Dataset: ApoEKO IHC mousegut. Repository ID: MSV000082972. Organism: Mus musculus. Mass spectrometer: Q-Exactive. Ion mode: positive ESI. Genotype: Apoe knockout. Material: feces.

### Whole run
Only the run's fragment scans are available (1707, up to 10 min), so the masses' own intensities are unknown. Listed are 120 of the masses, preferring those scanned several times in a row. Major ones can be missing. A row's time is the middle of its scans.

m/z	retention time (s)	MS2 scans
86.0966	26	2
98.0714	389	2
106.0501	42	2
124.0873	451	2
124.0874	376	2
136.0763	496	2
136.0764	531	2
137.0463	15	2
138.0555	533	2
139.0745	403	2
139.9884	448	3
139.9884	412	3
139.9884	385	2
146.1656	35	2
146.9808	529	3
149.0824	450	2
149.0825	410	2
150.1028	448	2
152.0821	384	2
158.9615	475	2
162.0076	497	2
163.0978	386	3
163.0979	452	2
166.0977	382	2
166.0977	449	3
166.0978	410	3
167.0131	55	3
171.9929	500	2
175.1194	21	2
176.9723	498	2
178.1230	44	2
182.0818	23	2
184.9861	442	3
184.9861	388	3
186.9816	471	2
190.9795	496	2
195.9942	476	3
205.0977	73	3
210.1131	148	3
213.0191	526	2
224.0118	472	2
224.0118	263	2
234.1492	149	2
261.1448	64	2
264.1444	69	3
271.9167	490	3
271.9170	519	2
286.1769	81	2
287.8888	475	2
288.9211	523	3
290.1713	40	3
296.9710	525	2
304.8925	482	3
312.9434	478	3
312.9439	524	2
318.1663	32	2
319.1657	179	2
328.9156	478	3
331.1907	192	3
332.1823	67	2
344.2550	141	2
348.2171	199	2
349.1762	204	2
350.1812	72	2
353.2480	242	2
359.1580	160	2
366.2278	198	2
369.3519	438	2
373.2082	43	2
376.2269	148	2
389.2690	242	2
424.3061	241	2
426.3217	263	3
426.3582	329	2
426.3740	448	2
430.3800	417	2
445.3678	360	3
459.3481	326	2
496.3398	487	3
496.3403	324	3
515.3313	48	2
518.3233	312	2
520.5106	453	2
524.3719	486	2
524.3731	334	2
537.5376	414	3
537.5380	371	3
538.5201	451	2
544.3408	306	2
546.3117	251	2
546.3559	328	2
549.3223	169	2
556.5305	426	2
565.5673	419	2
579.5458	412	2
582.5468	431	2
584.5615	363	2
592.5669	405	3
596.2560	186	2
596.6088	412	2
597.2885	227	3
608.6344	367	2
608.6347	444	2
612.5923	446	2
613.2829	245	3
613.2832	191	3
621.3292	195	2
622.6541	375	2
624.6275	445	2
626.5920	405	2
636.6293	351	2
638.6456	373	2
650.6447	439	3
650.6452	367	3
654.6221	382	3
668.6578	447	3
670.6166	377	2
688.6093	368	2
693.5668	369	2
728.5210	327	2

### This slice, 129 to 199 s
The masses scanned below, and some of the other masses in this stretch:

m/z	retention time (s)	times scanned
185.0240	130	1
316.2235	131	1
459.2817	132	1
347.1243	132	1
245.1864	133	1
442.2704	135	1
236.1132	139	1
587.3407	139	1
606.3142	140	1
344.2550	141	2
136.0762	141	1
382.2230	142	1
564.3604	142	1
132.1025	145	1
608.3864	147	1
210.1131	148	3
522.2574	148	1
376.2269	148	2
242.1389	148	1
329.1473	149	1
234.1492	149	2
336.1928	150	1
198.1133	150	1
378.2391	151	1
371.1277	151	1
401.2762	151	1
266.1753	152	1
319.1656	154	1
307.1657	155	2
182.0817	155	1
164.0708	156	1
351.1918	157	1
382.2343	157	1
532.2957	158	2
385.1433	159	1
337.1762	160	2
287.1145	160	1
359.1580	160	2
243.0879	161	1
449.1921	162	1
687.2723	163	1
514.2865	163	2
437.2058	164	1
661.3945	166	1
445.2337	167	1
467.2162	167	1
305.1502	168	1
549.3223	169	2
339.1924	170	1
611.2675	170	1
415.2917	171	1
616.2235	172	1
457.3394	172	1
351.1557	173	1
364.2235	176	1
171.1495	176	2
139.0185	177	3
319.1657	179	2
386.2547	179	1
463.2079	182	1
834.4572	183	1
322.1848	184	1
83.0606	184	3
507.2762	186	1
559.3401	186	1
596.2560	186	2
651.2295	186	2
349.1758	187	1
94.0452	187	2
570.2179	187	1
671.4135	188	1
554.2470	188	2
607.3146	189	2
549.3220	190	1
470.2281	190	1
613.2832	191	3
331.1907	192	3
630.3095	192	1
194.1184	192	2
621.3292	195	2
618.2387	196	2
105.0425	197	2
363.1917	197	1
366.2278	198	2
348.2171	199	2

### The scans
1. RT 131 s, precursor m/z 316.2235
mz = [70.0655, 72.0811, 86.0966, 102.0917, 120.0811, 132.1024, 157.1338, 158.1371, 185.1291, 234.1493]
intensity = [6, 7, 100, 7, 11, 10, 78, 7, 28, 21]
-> Likely formula C15H29N3O4 ([M+H]+, ion C15H30N3O4+).
Peak assignments: 70.0655 C4H8N+; 72.0811 C4H10N+; 86.0966 C5H12N+; 102.0917 C5H12NO+; 120.0811 C8H10N+; 132.1024 C6H14NO2+; 157.1338 C8H17N2O+; 185.1291 C9H17N2O2+; 234.1493 C14H20NO2+
Chance of each structure for C15H29N3O4 [M+H]+: Ala-Ile-Ile, CCC(C)C(NC(=O)C(NC(=O)C(C)N)C(C)CC)C(=O)O (0.08); Ala-Ile-Leu, CCC(C)C(NC(=O)C(C)N)C(=O)NC(CC(C)C)C(=O)O (0.06); Ala-Leu-Ile, CCC(C)C(NC(=O)C(CC(C)C)NC(=O)C(C)N)C(=O)O (0.05); Ala-Leu-Leu, CC(C)CC(NC(=O)C(CC(C)C)NC(=O)C(C)N)C(=O)O (0.03); something else (0.78)

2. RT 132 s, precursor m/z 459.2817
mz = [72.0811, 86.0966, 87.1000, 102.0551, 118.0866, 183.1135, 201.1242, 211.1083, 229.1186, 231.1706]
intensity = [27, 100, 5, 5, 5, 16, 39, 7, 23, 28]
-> Likely formula C21H38N4O7 ([M+H]+, ion C21H39N4O7+). Class: Polypeptides.
Peak assignments: 72.0811 C4H10N+; 86.0966 C5H12N+; 102.0551 C4H8NO2+; 118.0866 C5H12NO2+; 183.1135 C9H15N2O2+; 201.1242 C9H17N2O3+; 211.1083 C10H15N2O3+; 229.1186 C10H17N2O4+; 231.1706 C11H23N2O3+
Chance of each structure for C21H38N4O7 [M+H]+: CC(C)CC(NC(=O)C(NC(=O)C(N)CCC(=O)O)C(C)C)C(=O)NC(C(=O)O)C(C)C (in silico) (0.16); something else (0.84)

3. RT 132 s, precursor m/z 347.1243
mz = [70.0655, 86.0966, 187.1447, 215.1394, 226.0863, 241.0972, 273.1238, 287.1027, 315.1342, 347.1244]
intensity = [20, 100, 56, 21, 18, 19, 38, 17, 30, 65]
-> Best ion formula, uncertain: C17H19N2O6+. A better scan would help confirm this.
Peak assignments: 70.0655 C4H8N+; 86.0966 C5H12N+; 226.0863 C14H12NO2+; 241.0972 C14H13N2O2+; 273.1238 C15H17N2O3+ (loss of C2H2O3); 287.1027 C15H15N2O4+ (loss of C2H4O2); 347.1244 C17H19N2O6+ (precursor)

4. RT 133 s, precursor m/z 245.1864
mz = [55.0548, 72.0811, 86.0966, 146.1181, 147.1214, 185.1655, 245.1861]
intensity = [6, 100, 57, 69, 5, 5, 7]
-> Likely formula C12H24N2O3 ([M+H]+, ion C12H25N2O3+). Class: Carboxylic acids and derivatives.
Peak assignments: 55.0548 C4H7+; 72.0811 C4H10N+; 86.0966 C5H12N+; 146.1181 C7H16NO2+ (loss of C5H9NO); 185.1655 C10H21N2O+ (loss of C2H4O2); 245.1861 C12H25N2O3+ (precursor)

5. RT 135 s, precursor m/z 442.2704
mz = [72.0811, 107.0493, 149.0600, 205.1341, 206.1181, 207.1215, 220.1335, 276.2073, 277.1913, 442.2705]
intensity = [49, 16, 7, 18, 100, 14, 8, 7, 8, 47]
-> Likely formula C25H35N3O4 ([M+H]+, ion C25H36N3O4+). Class: Phenols.
Peak assignments: 72.0811 C4H10N+; 107.0493 C7H7O+; 149.0600 C9H9O2+; 205.1341 C12H17N2O+; 206.1181 C12H16NO2+; 220.1335 C13H18NO2+; 276.2073 C16H26N3O+; 277.1913 C16H25N2O2+; 442.2705 C25H36N3O4+ (precursor)
Chance of each structure for C25H35N3O4 [M+H]+: NCCCCN(CCCNC(=O)CCc1ccc(O)cc1)C(=O)CCc1ccc(O)cc1 (in silico) (0.17); O=C(CCc1ccc(O)cc1)NCCCCNCCCNC(=O)CCc1ccc(O)cc1 (in silico) (0.03); something else (0.80)

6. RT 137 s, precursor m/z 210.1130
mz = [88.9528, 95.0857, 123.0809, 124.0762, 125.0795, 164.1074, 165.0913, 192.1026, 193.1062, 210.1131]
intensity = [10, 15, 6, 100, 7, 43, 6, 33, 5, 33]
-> Likely formula C11H15NO3 ([M+H]+, ion C11H16NO3+).
Peak assignments: 95.0857 C7H11+; 123.0809 C8H11O+ (loss of C3H5NO2); 124.0762 C7H10NO+ (loss of C4H6O2); 164.1074 C10H14NO+ (loss of CH2O2); 165.0913 C10H13O2+ (loss of CH3NO); 192.1026 C11H14NO2+ (loss of H2O); 210.1131 C11H16NO3+ (precursor)

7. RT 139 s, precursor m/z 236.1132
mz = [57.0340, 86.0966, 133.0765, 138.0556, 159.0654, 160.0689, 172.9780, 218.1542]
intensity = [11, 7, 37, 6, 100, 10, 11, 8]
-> Composition C9H18NO6+; not identified further.
Peak assignments: 57.0340 C3H5O+; 86.0966 C5H12N+; 138.0556 C7H8NO2+; 159.0654 C7H11O4+ (loss of C2H7NO2)

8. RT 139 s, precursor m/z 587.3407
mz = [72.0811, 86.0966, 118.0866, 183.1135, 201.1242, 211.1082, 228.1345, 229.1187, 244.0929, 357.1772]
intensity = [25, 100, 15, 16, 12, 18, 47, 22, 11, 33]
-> Likely formula C26H46N6O9 ([M+H]+, ion C26H47N6O9+). Class: Polypeptides.
Peak assignments: 72.0811 C4H10N+; 86.0966 C5H12N+; 118.0866 C5H12NO2+; 183.1135 C9H15N2O2+; 201.1242 C9H17N2O3+; 211.1082 C10H15N2O3+; 228.1345 C10H18N3O3+; 229.1187 C10H17N2O4+; 244.0929 C9H14N3O5+; 357.1772 C15H25N4O6+

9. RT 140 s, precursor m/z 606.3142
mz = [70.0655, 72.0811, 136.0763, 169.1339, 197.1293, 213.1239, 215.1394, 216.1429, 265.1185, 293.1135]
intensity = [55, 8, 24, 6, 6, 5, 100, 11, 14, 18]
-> Composition C29H44N5O9+; not identified further. Class: Polypeptides.
Peak assignments: 70.0655 C4H8N+; 72.0811 C4H10N+; 136.0763 C8H10NO+; 169.1339 C9H17N2O+; 197.1293 C10H17N2O2+; 213.1239 C10H17N2O3+; 215.1394 C10H19N2O3+; 265.1185 C13H17N2O4+; 293.1135 C14H17N2O5+

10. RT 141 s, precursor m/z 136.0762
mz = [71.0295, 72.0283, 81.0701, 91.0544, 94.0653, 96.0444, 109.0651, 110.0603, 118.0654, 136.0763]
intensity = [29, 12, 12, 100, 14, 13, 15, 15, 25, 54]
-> Composition C8H10NO+; not identified further.
Peak assignments: 81.0701 C6H9+ (loss of C2HNO); 91.0544 C7H7+ (loss of CH3NO); 94.0653 C6H8N+ (loss of C2H2O); 96.0444 C5H6NO+ (loss of C3H4); 109.0651 C7H9O+ (loss of HCN); 110.0603 C6H8NO+ (loss of C2H2); 118.0654 C8H8N+ (loss of H2O); 136.0763 C8H10NO+ (precursor)

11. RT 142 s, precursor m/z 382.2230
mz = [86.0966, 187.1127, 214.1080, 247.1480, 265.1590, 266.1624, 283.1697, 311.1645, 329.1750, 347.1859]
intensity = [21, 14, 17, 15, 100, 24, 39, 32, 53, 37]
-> Composition C20H32NO6+; not identified further.
Peak assignments: 187.1127 C13H15O+; 214.1080 C10H16NO4+; 247.1480 C19H19+; 265.1590 C19H21O+; 283.1697 C19H23O2+; 311.1645 C20H23O3+; 329.1750 C20H25O4+ (loss of 2 H2O + NH3); 347.1859 C20H27O5+ (loss of H2O + NH3)

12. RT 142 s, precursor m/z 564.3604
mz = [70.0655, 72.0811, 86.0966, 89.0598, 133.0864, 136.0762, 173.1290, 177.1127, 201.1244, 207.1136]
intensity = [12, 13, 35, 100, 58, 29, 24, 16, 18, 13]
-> Composition C24H54NO13+; not identified further. Class: Organooxygen compounds.
Peak assignments: 89.0598 C4H9O2+; 133.0864 C6H13O3+; 177.1127 C8H17O4+

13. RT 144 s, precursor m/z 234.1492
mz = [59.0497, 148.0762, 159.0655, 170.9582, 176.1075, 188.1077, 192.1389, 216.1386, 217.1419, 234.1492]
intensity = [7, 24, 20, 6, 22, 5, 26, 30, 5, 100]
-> Composition C14H20NO2+; not identified further.
Peak assignments: 59.0497 C3H7O+; 148.0762 C9H10NO+ (loss of C5H10O); 176.1075 C11H14NO+ (loss of C3H6O); 188.1077 C12H14NO+ (loss of C2H6O); 192.1389 C12H18NO+ (loss of C2H2O); 216.1386 C14H18NO+ (loss of H2O); 234.1492 C14H20NO2+ (precursor)

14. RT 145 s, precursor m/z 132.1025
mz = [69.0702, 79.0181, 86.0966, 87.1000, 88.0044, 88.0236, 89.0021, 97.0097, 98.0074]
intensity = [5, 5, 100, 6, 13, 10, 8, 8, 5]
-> Composition C6H14NO2+; not identified further. Class: Carboxylic acids and derivatives. Possibly formed in the source.
Peak assignments: 69.0702 C5H9+ (loss of CH5NO2); 86.0966 C5H12N+ (loss of CH2O2)

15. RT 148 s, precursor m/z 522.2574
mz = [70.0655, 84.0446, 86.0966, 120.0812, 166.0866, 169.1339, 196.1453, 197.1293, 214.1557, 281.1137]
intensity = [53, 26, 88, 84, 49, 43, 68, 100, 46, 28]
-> Likely formula C24H35N5O8 ([M+H]+, ion C24H36N5O8+). Class: Polypeptides.
Peak assignments: 70.0655 C4H8N+; 84.0446 C4H6NO+; 86.0966 C5H12N+; 120.0812 C8H10N+; 166.0866 C9H12NO2+; 169.1339 C9H17N2O+; 196.1453 C10H18N3O+; 197.1293 C10H17N2O2+; 214.1557 C10H20N3O2+; 281.1137 C13H17N2O5+
Chance of each structure for C24H35N5O8 [M+H]+: CC(C)CC(NC(=O)C(N)CCC(N)=O)C(=O)NC(CC(=O)O)C(=O)NC(Cc1ccccc1)C(=O)O (in silico) (0.15); CCC(C)C(NC(=O)C(N)CCC(N)=O)C(=O)NC(CC(=O)O)C(=O)NC(Cc1ccccc1)C(=O)O (in silico) (0.05); something else (0.80)

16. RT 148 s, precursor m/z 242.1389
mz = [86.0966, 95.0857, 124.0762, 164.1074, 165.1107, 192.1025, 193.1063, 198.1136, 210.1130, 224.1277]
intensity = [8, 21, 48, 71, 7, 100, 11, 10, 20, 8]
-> Likely formula C12H19NO4 ([M+H]+, ion C12H20NO4+).
Peak assignments: 86.0966 C5H12N+; 95.0857 C7H11+; 124.0762 C7H10NO+; 164.1074 C10H14NO+ (loss of C2H6O3); 192.1025 C11H14NO2+; 198.1136 C10H16NO3+ (loss of C2H4O); 210.1130 C11H16NO3+ (loss of CH4O); 224.1277 C12H18NO3+ (loss of H2O)

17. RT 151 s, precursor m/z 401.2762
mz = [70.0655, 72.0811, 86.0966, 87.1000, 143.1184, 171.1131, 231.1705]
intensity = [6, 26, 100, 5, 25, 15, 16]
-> Likely formula C19H36N4O5 ([M+H]+, ion C19H37N4O5+). Class: Polypeptides.
Peak assignments: 70.0655 C4H8N+; 72.0811 C4H10N+; 86.0966 C5H12N+; 143.1184 C7H15N2O+; 171.1131 C8H15N2O2+; 231.1705 C11H23N2O3+

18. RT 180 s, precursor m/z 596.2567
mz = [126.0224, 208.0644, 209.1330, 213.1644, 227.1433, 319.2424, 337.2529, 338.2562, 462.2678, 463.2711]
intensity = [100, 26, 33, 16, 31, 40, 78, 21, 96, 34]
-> [M+H]+ of C26H45NO10S2; a weak lead is 3-Sulfocholyltaurine, CC(CCC(=O)NCCS(=O)(=O)O)C1CCC2C3C(O)CC4CC(OS(=O)(=O)O)CCC4(C)C3CC(O)C12C or something close to it. Class: Steroids and steroid derivatives.
Peak assignments: 126.0224 C2H8NO3S+; 208.0644 C7H14NO4S+; 209.1330 C16H17+; 213.1644 C16H21+; 227.1433 C16H19O+; 319.2424 C24H31+; 337.2529 C24H33O+
Chance of each structure for C26H45NO10S2 [M+H]+: 3-Sulfocholyltaurine, CC(CCC(=O)NCCS(=O)(=O)O)C1CCC2C3C(O)CC4CC(OS(=O)(=O)O)CCC4(C)C3CC(O)C12C (0.40); CC(CCC(=O)NCCS(=O)(=O)O)C1CCC2C3C(OS(=O)(=O)O)CC4CC(O)CCC4(C)C3CC(O)C12C (0.13); CC(CCC(=O)NCCS(=O)(=O)O)C1CCC2C3C(OS(=O)(=O)O)C(O)C4CC(O)CCC4(C)C3CCC12C (0.06); something else (0.41)

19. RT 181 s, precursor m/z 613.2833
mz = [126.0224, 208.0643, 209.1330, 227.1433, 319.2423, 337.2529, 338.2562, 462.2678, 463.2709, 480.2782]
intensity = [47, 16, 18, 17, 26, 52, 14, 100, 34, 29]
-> Composition C26H49N2O10S2+; not identified further.

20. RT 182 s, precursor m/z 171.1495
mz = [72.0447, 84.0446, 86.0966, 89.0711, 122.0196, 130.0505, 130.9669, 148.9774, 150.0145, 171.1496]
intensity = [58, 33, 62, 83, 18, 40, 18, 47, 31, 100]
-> Composition C9H19N2O+; not identified further. A better scan would help confirm this.
Peak assignments: 72.0447 C3H6NO+ (loss of C6H13N); 84.0446 C4H6NO+ (loss of C5H13N); 86.0966 C5H12N+ (loss of C4H7NO); 89.0711 C3H9N2O+ (loss of C6H10); 171.1496 C9H19N2O+ (precursor)
Chance of each structure for C9H18N2O [M+H]+: 3-Cyclohexyl-1,1-dimethylurea, CN(C)C(=O)NC1CCCCC1 (0.31); something else (0.69)

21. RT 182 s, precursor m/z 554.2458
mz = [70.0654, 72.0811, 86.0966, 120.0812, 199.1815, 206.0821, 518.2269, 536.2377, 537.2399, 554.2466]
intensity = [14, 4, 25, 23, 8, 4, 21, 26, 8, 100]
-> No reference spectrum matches. Formula: undetermined. By mass alone: 120.0812 C8H10N+, 86.0966 C5H12N+, 72.0811 C4H10N+, 70.0654 C4H8N+. Often a marker: 120.0812 (phenylalanine immonium), 86.0966 (leucine or isoleucine immonium), 70.0654 (proline immonium); isomers are possible.

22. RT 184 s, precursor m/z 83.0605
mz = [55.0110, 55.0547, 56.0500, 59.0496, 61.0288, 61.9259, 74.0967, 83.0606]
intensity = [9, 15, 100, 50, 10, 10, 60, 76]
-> [M+H]+ of C4H6N2; best candidate, uncertain: Fomepizole, Cc1cn[nH]c1.

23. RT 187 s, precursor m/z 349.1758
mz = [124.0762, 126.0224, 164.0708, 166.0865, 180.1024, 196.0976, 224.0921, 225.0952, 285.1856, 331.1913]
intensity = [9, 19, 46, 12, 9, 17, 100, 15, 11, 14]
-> Best ion formula, uncertain: C18H25N2O5+. A better scan would help confirm this.
Peak assignments: 124.0762 C7H10NO+; 164.0708 C9H10NO2+; 166.0865 C9H12NO2+; 180.1024 C10H14NO2+; 196.0976 C10H14NO3+; 224.0921 C11H14NO4+

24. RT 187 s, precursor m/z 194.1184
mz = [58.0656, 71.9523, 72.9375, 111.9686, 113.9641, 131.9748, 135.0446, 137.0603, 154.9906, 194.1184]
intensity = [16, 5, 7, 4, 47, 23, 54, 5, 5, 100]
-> [M]+ of C11H16NO2; best candidate, uncertain: (4-carboxyphenyl)methyl-trimethylazanium, C[N+](C)(C)Cc1ccc(C(=O)O)cc1.

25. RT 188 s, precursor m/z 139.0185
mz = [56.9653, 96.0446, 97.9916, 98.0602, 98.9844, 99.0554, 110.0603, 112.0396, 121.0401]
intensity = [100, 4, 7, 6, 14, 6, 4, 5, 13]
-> Reads as inorganic or metal-containing ion. A better scan would help confirm this.

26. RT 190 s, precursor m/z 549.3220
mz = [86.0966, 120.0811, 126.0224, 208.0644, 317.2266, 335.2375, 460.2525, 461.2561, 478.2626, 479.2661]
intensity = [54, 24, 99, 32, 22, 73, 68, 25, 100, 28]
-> Best ion formula, uncertain: C26H49N2O8S+. Class: Steroids and steroid derivatives.
Peak assignments: 86.0966 C5H12N+; 120.0811 C8H10N+; 126.0224 C2H8NO3S+; 208.0644 C7H14NO4S+; 317.2266 C16H33N2O2S+; 460.2525 C26H38NO4S+; 478.2626 C26H40NO5S+
Chance of each structure for C26H45NO8S [M+NH4]+: CC(CCC(=O)NCCS(=O)(=O)O)C1CCC2C3C(O)CC4C(O)C(O)CCC4(C)C3CC(O)C12C (0.07); CC(CCC(=O)NCCS(=O)(=O)O)C1CCC2(O)C3C(O)CC4CC(O)CC(O)C4(C)C3CCC12C (0.05); something else (0.88)

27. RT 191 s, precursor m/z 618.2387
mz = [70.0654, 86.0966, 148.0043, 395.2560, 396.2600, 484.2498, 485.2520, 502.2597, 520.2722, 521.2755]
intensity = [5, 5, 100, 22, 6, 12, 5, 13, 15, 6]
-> [M+Na]+ of C26H45NO10S2; a weak lead is 3-Sulfocholyltaurine, CC(CCC(=O)NCCS(=O)(=O)O)C1CCC2C3C(O)CC4CC(OS(=O)(=O)O)CCC4(C)C3CC(O)C12C or something close to it. Class: Steroids and steroid derivatives.
Peak assignments: 70.0654 C4H8N+; 86.0966 C5H12N+; 148.0043 C2H7NNaO3S+; 484.2498 C25H40O7S+•; 520.2722 C26H43NNaO6S+ (loss of H2O4S)
Chance of each structure for C26H45NO10S2 [M+Na]+: 3-Sulfocholyltaurine, CC(CCC(=O)NCCS(=O)(=O)O)C1CCC2C3C(O)CC4CC(OS(=O)(=O)O)CCC4(C)C3CC(O)C12C (0.14); CC(CCC(=O)NCCS(=O)(=O)O)C1CCC2C3C(OS(=O)(=O)O)CC4CC(O)CCC4(C)C3CC(O)C12C (0.09); CC(CCC(=O)NCCS(=O)(=O)O)C1CCC2C3C(OS(=O)(=O)O)C(O)C4CC(O)CCC4(C)C3CCC12C (0.07); something else (0.70)

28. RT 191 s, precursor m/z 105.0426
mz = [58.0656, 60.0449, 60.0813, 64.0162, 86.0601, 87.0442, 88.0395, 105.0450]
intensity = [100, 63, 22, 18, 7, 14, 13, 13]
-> Best ion formula, uncertain: C4H6N2Na+. This ion alone may not settle the call. Some main peaks are unassigned, so the spectrum may be mixed.

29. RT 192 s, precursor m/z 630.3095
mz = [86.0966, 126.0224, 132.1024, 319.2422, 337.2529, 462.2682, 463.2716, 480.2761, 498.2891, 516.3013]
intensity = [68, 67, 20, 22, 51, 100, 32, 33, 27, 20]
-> Composition C26H52N3O10S2+; not identified further. This ion alone may not settle the call.
Peak assignments: 86.0966 C5H12N+; 126.0224 C2H8NO3S+; 132.1024 C6H14NO2+

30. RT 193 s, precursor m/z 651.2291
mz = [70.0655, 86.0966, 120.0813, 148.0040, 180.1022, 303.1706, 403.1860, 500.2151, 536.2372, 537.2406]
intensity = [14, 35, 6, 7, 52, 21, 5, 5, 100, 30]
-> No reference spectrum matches. Formula: undetermined. By mass alone: 120.0813 C8H10N+, 86.0966 C5H12N+, 70.0655 C4H8N+. Often a marker: 86.0966 (leucine or isoleucine immonium); isomers are possible.

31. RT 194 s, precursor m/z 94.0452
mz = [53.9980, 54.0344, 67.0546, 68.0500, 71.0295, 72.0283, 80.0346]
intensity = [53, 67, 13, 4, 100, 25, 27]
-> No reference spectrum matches. Formula: undetermined.

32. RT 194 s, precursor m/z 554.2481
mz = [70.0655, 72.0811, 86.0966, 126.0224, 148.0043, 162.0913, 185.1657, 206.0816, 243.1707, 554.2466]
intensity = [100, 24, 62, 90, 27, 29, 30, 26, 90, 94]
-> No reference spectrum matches. Formula: undetermined. By mass alone: 86.0966 C5H12N+, 72.0811 C4H10N+, 70.0655 C4H8N+. Often a marker: 86.0966 (leucine or isoleucine immonium), 70.0655 (proline immonium); isomers are possible.

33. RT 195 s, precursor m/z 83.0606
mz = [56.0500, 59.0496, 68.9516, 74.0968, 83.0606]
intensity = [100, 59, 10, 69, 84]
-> [M+H]+ of C4H6N2; best candidate, uncertain: Fomepizole, Cc1cn[nH]c1.

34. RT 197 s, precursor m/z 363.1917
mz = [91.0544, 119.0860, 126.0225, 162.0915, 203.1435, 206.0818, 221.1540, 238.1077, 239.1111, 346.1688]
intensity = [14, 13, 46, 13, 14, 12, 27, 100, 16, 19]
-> Best ion formula, uncertain: C19H27N2O5+.
Peak assignments: 91.0544 C7H7+; 119.0860 C9H11+; 162.0915 C10H12NO+; 203.1435 C14H19O+; 206.0818 C11H12NO3+; 221.1540 C14H21O2+; 238.1077 C12H16NO4+

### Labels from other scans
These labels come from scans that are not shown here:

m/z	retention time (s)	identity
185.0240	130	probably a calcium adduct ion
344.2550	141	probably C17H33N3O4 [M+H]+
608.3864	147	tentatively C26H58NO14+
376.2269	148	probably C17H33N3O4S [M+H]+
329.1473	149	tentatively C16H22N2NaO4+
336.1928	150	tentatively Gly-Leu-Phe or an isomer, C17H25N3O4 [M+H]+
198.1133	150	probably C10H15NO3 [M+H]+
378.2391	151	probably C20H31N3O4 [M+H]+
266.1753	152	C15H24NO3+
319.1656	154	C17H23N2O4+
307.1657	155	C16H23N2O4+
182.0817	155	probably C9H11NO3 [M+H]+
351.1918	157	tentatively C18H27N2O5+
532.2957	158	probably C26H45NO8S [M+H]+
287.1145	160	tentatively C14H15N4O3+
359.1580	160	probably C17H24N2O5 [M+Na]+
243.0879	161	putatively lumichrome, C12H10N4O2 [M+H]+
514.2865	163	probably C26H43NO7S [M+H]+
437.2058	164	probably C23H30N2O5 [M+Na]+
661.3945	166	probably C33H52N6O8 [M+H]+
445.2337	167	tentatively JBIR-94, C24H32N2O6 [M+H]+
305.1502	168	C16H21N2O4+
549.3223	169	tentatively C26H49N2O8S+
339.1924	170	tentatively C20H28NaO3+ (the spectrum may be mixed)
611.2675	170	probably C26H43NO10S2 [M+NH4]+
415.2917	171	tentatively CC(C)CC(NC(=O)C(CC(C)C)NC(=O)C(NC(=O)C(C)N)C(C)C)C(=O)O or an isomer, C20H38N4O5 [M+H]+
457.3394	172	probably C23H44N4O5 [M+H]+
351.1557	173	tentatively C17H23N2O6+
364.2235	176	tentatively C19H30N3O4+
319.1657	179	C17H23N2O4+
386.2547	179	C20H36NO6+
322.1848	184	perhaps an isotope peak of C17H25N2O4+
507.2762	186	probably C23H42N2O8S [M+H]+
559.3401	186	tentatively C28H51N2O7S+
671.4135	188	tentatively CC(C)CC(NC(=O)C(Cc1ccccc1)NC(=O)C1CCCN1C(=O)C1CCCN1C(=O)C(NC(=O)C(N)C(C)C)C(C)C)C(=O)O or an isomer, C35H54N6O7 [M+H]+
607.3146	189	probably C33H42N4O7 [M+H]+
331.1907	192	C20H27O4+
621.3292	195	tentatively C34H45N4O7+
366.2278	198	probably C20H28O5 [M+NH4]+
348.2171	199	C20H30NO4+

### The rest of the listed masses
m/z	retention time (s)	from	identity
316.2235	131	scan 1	probably C15H29N3O4 [M+H]+
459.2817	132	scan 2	probably C21H38N4O7 [M+H]+
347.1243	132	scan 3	tentatively C17H19N2O6+
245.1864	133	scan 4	probably C12H24N2O3 [M+H]+
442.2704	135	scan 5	probably C25H35N3O4 [M+H]+
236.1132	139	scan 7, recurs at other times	C9H18NO6+ (perhaps background, or a peak's tail)
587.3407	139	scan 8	probably C26H46N6O9 [M+H]+
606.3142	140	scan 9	C29H44N5O9+
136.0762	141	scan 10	C8H10NO+
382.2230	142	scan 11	C20H32NO6+
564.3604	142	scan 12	C24H54NO13+
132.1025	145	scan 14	C6H14NO2+
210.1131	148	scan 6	probably C11H15NO3 [M+H]+
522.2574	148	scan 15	probably C24H35N5O8 [M+H]+
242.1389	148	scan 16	probably C12H19NO4 [M+H]+
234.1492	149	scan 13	C14H20NO2+
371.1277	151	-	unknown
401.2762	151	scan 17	probably C19H36N4O5 [M+H]+
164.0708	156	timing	probably [M+H-H2O]+ of the molecule that gives 182.0817 (C9H11NO3)
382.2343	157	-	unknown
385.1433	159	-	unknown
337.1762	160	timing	probably [M+H]+ of the molecule that gives 359.1580 (C17H24N2O5)
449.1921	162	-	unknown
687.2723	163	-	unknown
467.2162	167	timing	probably [M+Na]+ of the molecule that gives 445.2337 (tentatively JBIR-94)
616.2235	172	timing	probably [M+Na]+ of the molecule that gives 611.2675 (C26H43NO10S2)
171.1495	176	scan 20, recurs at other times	probably C9H19N2O+ (perhaps background, or a peak's tail)
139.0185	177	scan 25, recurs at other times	probably an inorganic or metal-containing ion (perhaps background, or a peak's tail)
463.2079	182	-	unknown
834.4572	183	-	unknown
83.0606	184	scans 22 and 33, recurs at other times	tentatively Fomepizole, C4H6N2 [M+H]+ (perhaps background, or a peak's tail)
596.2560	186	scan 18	tentatively 3-Sulfocholyltaurine or an isomer, C26H45NO10S2 [M+H]+
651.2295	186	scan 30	unknown
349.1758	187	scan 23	tentatively C18H25N2O5+
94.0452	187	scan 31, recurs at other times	unknown (perhaps background, or a peak's tail)
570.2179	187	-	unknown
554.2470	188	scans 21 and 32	unknown
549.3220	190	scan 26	tentatively C26H49N2O8S+
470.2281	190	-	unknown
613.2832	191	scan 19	probably C26H49N2O10S2+
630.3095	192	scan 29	probably C26H52N3O10S2+
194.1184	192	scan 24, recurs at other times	tentatively (4-carboxyphenyl)methyl-trimethylazanium, C11H16NO2 [M]+, usually a lab contaminant (perhaps background, or a peak's tail)
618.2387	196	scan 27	tentatively 3-Sulfocholyltaurine or an isomer, C26H45NO10S2 [M+Na]+
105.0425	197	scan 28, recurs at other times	tentatively C4H6N2Na+ (the spectrum may be mixed) (perhaps background, or a peak's tail)
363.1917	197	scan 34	tentatively C19H27N2O5+

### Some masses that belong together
- At 155 s, 2 masses probably come from one molecule, C9H11NO3: 182.0817 [M+H]+ and 164.0708 [M+H-H2O]+.
- At 160 s, 2 masses probably come from one molecule, C17H24N2O5: 359.1580 [M+Na]+ and 337.1762 [M+H]+.
- At 167 s, 2 masses probably come from one molecule, tentatively JBIR-94 (C24H32N2O6): 445.2337 [M+H]+ and 467.2162 [M+Na]+.
- At 170 s, 2 masses probably come from one molecule, C26H43NO10S2: 611.2675 [M+NH4]+ and 616.2235 [M+Na]+.